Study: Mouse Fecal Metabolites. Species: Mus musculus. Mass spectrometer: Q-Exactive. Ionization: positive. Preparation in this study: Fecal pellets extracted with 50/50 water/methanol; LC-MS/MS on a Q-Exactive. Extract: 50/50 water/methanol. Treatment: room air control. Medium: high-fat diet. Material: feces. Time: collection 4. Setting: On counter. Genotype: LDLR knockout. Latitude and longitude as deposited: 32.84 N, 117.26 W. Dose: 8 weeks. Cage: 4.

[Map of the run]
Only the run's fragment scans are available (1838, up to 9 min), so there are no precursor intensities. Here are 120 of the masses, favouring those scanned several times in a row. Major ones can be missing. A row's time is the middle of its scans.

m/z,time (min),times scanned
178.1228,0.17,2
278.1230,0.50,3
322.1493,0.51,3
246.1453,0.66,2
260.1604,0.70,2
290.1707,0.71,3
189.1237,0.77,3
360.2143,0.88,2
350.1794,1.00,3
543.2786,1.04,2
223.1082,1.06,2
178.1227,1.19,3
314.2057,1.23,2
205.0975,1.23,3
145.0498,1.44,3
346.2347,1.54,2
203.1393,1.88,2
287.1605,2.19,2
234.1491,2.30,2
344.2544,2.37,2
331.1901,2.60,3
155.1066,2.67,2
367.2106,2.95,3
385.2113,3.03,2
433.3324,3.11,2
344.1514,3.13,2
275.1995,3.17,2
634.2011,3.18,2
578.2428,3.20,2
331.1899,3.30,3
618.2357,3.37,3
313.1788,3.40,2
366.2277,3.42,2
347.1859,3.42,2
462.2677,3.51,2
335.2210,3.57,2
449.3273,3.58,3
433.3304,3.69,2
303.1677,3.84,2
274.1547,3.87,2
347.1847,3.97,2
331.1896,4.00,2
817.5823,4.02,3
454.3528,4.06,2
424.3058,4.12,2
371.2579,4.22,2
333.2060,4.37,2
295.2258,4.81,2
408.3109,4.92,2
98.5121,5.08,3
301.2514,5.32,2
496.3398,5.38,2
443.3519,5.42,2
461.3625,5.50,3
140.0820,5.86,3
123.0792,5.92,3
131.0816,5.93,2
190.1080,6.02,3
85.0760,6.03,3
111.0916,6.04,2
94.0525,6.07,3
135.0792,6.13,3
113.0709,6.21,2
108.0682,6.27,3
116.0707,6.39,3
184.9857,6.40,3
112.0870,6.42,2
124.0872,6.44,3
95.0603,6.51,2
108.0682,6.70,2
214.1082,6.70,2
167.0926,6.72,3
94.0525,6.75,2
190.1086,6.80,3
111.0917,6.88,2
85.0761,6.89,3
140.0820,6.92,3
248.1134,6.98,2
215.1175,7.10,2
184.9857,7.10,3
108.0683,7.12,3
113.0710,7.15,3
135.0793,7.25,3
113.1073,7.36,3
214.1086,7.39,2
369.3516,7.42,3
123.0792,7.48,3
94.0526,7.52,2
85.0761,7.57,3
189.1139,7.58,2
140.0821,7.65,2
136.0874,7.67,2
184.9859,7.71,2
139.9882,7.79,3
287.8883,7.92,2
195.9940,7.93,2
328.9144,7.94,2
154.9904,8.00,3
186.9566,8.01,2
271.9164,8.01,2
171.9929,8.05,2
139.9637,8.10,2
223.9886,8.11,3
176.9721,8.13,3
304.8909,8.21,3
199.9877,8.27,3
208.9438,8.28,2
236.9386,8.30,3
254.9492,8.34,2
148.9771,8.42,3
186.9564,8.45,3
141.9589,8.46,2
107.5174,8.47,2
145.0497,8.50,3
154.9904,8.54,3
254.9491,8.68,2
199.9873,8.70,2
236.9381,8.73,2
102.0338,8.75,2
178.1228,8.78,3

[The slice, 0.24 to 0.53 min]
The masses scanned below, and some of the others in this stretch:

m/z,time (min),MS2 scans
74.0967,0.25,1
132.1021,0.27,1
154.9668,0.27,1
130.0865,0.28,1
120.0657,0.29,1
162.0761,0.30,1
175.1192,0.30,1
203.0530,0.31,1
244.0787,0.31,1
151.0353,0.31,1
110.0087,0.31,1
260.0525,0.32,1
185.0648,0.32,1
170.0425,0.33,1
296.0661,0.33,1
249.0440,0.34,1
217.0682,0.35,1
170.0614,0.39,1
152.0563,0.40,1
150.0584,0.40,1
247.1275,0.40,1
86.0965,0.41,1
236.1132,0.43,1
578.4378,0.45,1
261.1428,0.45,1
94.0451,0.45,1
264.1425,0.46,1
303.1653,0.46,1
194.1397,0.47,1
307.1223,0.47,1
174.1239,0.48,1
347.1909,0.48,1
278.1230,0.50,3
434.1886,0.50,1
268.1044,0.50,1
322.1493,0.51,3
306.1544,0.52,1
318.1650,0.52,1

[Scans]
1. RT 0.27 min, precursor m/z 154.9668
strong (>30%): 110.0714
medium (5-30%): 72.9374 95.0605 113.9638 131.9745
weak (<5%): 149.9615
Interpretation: Reads as inorganic or metal-containing ion. This scan alone may not settle the call.

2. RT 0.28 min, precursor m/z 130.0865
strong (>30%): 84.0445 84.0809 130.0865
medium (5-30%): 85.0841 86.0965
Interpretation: Tentatively Pipecolic acid, O=C(O)C1CCCCN1 (C6H11NO2, [M+H]+). Class: Carboxylic acids and derivatives.
Chance of each structure for C6H11NO2 [M+H]+:
- Pipecolic acid, O=C(O)C1CCCCN1, p=69%
- none of these, p=31%
Peaks:
- 130.0865: precursor
- 86.0965: C5H12N+
- 84.0809: C5H10N+
- 84.0445: C4H6NO+

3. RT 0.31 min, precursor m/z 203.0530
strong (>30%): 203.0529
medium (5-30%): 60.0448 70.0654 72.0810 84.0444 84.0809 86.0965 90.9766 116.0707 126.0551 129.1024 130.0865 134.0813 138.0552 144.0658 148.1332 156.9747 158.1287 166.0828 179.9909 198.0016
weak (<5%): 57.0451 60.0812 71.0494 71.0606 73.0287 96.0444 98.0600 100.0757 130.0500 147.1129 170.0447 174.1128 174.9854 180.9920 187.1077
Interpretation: Small ions: 130.0500 C5H8NO3+, 84.0444 C4H6NO+, 73.0287 C3H5O2+, 71.0606 C3H7N2+, 60.0448 C2H6NO+, 57.0451 C2H5N2+. No confident formula. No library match.

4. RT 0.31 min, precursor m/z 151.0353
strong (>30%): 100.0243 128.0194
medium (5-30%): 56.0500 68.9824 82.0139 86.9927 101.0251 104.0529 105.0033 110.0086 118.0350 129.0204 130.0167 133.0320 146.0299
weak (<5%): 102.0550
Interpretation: Probably not a sample metabolite as such: magnesium adduct ion, MgC5H7N2O2+. This scan alone may not settle the call.

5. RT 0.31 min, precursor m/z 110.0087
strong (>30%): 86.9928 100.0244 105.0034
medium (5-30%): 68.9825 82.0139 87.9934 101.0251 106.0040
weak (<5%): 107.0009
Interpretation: Probably not a sample metabolite as such: magnesium adduct ion, MgC3H4NO2+.

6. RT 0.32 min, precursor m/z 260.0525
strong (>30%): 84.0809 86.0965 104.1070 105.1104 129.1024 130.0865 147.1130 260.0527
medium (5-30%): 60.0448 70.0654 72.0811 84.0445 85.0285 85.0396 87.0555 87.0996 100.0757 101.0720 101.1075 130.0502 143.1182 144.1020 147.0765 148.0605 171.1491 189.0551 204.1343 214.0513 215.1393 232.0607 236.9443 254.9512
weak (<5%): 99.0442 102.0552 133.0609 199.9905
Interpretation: Tentative composition C8H15KNO6+. This ion alone may not settle the call.
Peaks:
- 260.0527: precursor
- 148.0605: C5H10NO4+
- 130.0865: C6H12NO2+
- 130.0502: C5H8NO3+
- 104.1070: C5H14NO+
- 102.0552: C4H8NO2+
- 100.0757: C5H10NO+
- 99.0442: C5H7O2+
- 86.0965: C5H12N+
- 85.0285: C4H5O2+
- 84.0809: C5H10N+
- 84.0445: C4H6NO+
- 72.0811: C4H10N+
- 70.0654: C4H8N+
- 60.0448: C2H6NO+

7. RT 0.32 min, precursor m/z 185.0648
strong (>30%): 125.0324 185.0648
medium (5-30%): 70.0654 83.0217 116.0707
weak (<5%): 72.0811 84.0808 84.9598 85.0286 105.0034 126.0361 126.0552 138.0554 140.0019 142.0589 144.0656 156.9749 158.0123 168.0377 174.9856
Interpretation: Small ions: 116.0707 C5H10NO2+. Candidate ion formulas, none certain: C4H10N4NaO3+, score 0.14. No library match.

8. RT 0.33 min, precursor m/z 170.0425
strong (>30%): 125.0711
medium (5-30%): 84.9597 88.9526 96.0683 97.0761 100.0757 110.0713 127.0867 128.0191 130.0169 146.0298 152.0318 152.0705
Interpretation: Tentative composition C5H9NNaO4+. Much of the strong signal is not assigned to this ion.

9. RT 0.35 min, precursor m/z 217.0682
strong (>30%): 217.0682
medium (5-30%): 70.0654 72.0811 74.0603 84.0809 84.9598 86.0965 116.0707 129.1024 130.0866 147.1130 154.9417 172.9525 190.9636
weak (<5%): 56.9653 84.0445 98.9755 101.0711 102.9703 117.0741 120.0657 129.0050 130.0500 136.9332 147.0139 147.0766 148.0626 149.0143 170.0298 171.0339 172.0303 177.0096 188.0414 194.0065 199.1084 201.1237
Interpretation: Small ions: 101.0711 C4H9N2O+, 84.0445 C4H6NO+, 74.0603 C3H8NO+, 70.0654 C4H8N+. No confident formula. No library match.

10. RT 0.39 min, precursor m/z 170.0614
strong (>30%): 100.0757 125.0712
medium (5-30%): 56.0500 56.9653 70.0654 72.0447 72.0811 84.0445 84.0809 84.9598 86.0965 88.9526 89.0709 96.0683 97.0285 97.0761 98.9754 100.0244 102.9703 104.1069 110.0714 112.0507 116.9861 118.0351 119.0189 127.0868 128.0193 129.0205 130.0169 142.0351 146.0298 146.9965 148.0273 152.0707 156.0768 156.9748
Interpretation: Composition C5H10N2NaO3+; not identified further. What was isolated is the M+1 isotope of that ion.

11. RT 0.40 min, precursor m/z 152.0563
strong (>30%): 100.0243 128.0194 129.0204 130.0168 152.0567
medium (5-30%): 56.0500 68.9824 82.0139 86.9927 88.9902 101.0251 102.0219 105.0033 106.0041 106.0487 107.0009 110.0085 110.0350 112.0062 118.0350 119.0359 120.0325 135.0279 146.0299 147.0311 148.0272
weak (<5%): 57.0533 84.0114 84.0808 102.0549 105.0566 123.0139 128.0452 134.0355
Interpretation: Composition C5H6N5O+; not identified further. Much of the strong signal is not assigned to this ion.

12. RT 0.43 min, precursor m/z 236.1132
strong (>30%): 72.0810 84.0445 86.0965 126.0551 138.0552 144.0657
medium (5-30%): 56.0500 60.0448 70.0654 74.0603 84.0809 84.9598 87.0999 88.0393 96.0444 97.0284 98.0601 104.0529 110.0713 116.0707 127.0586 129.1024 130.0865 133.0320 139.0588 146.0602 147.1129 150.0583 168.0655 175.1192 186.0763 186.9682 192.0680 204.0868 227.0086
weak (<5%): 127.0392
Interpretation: Tentatively Methyl 2-acetamido-2-deoxy-glucopyranoside, COC1OC(CO)C(O)C(O)C1NC(C)=O or a related isomer (C9H17NO6, [M+H]+).
Chance of each structure for C9H17NO6 [M+H]+:
- Methyl 2-acetamido-2-deoxy-glucopyranoside, COC1OC(CO)C(O)C(O)C1NC(C)=O, p=20%
- COC1C(O)C(CO)OC(O)C1NC(C)=O, p=3%
- none of these, p=77%
Peaks:
- 204.0868: C8H14NO5+
- 186.0763: C8H12NO4+
- 168.0655: C8H10NO3+
- 146.0602: C9H8NO+
- 144.0657: C6H10NO3+
- 138.0552: C7H8NO2+
- 130.0865: C6H12NO2+
- 127.0392: C6H7O3+
- 126.0551: C6H8NO2+
- 116.0707: C5H10NO2+
- 98.0601: C5H8NO+
- 97.0284: C5H5O2+
- 96.0444: C5H6NO+
- 88.0393: C3H6NO2+
- 86.0965: C5H12N+
- 84.0809: C5H10N+
- 84.0445: C4H6NO+
- 74.0603: C3H8NO+
- 72.0810: C4H10N+
- 70.0654: C4H8N+
- 60.0448: C2H6NO+
- 56.0500: C3H6N+

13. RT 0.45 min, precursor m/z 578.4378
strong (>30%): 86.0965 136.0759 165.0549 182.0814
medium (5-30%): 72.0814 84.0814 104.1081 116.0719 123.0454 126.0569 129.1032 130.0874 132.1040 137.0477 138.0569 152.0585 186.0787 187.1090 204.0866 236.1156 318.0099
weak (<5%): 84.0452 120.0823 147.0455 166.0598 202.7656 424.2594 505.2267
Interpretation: Small ions: 130.0874 C6H12NO2+, 129.1032 C6H13N2O+, 104.1081 C5H14NO+, 86.0965 C5H12N+, 84.0814 C5H10N+, 72.0814 C4H10N+. No confident formula. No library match.

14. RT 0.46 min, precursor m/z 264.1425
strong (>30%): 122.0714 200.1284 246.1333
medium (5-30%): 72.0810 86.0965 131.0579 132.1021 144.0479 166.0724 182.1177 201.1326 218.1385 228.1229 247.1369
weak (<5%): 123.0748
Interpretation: Tentative composition C11H22NO6+.

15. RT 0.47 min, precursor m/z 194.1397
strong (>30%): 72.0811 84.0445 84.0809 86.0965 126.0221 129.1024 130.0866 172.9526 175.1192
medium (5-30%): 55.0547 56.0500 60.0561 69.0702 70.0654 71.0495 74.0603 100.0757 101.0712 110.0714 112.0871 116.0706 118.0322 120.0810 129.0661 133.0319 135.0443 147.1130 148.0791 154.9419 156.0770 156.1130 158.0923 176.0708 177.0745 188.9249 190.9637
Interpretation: Small ions: 120.0810 C8H10N+, 86.0965 C5H12N+, 74.0603 C3H8NO+, 72.0811 C4H10N+. Candidate ion formulas, none certain: C8H20NO4+, score 0.14. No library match.

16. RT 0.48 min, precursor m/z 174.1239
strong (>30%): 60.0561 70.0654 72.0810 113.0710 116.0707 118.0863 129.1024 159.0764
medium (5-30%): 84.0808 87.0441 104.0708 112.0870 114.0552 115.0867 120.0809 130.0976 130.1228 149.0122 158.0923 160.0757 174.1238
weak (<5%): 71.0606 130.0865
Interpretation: Ion C7H16N3O2+, likely [M+H]+ of C7H15N3O2; structure open.
Chance of each structure for C7H15N3O2 [M+H]+:
- NIO, CC(=N)NCCCC(N)C(=O)O, p=10%
- none of these, p=90%
Peaks:
- 174.1238: precursor
- 158.0923: C6H12N3O2+
- 130.0976: C5H12N3O+
- 130.0865: C6H12NO2+
- 129.1024: C6H13N2O+
- 118.0863: C5H12NO2+
- 116.0707: C5H10NO2+
- 115.0867: C5H11N2O+
- 114.0552: C5H8NO2+
- 113.0710: C5H9N2O+
- 112.0870: C5H10N3+
- 104.0708: C4H10NO2+
- 87.0441: C4H7O2+
- 84.0808: C5H10N+
- 72.0810: C4H10N+
- 71.0606: C3H7N2+
- 70.0654: C4H8N+

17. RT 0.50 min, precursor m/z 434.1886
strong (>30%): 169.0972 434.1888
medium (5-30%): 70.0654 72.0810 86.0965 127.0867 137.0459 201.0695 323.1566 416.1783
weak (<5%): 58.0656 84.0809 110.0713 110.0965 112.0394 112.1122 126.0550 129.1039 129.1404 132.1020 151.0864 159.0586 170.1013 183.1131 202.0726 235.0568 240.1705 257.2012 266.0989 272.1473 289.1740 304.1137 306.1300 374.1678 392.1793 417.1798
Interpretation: Ion C17H32N5O4S2+, likely [M+H]+ of C17H31N5O4S2; structure open.
Peaks:
- 434.1888: precursor
- 416.1783: C17H30N5O3S2+
- 392.1793: C15H30N5O3S2+
- 374.1678: C15H28N5O2S2+
- 323.1566: C12H27N4O2S2+
- 306.1300: C12H24N3O2S2+
- 266.0989: C9H20N3O2S2+
- 240.1705: C12H22N3O2+
- 183.1131: C9H15N2O2+
- 169.0972: C8H13N2O2+
- 159.0586: C6H11N2OS+
- 151.0864: C8H11N2O+
- 132.1020: C6H14NO2+
- 127.0867: C6H11N2O+
- 126.0550: C6H8NO2+
- 112.1122: C7H14N+
- 112.0394: C5H6NO2+
- 110.0965: C7H12N+
- 110.0713: C5H8N3+
- 86.0965: C5H12N+
- 84.0809: C5H10N+
- 72.0810: C4H10N+
- 70.0654: C4H8N+
- 58.0656: C3H8N+

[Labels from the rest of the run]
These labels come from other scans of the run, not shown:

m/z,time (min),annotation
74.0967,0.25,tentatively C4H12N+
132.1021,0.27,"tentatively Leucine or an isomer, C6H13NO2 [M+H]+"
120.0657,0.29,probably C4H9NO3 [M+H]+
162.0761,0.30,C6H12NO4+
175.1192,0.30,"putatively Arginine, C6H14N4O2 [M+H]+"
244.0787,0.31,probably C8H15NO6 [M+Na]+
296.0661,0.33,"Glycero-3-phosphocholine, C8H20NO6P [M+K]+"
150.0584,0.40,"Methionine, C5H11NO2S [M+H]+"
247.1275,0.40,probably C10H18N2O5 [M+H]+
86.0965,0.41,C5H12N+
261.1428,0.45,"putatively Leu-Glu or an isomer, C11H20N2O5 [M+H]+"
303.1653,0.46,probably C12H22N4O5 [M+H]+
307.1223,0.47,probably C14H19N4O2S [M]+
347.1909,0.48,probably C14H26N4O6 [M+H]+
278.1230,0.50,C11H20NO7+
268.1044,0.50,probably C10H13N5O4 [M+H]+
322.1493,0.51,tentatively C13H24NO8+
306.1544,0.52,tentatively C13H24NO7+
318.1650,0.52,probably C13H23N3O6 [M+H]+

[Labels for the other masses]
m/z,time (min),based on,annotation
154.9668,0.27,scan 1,probably an inorganic or metal-containing ion
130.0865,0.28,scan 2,"tentatively Pipecolic acid, C6H11NO2 [M+H]+"
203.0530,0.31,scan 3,unknown
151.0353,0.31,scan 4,probably a magnesium adduct ion
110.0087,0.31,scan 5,probably a magnesium adduct ion
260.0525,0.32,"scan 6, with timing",probably [M+K]+ of the molecule that gives 244.0787 (C8H15NO6)
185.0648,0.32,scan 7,unknown
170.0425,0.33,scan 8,tentatively C5H9NNaO4+ (the spectrum may be mixed)
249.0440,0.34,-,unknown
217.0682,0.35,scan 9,unknown
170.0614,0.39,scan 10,perhaps an isotope peak of C5H10N2NaO3+
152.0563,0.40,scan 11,probably C5H6N5O+ (the spectrum may be mixed)
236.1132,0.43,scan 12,"tentatively Methyl 2-acetamido-2-deoxy-glucopyranoside or an isomer, C9H17NO6 [M+H]+"
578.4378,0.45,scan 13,unknown
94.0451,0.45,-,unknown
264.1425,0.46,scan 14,tentatively C11H22NO6+
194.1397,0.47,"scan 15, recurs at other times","unknown (perhaps background, or a peak's tail)"
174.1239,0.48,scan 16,probably C7H15N3O2 [M+H]+
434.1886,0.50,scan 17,probably C17H31N5O4S2 [M+H]+

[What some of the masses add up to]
- At 0.31 min, 2 masses probably come from one molecule, C8H15NO6: 244.0787 [M+Na]+ and 260.0525 [M+K]+.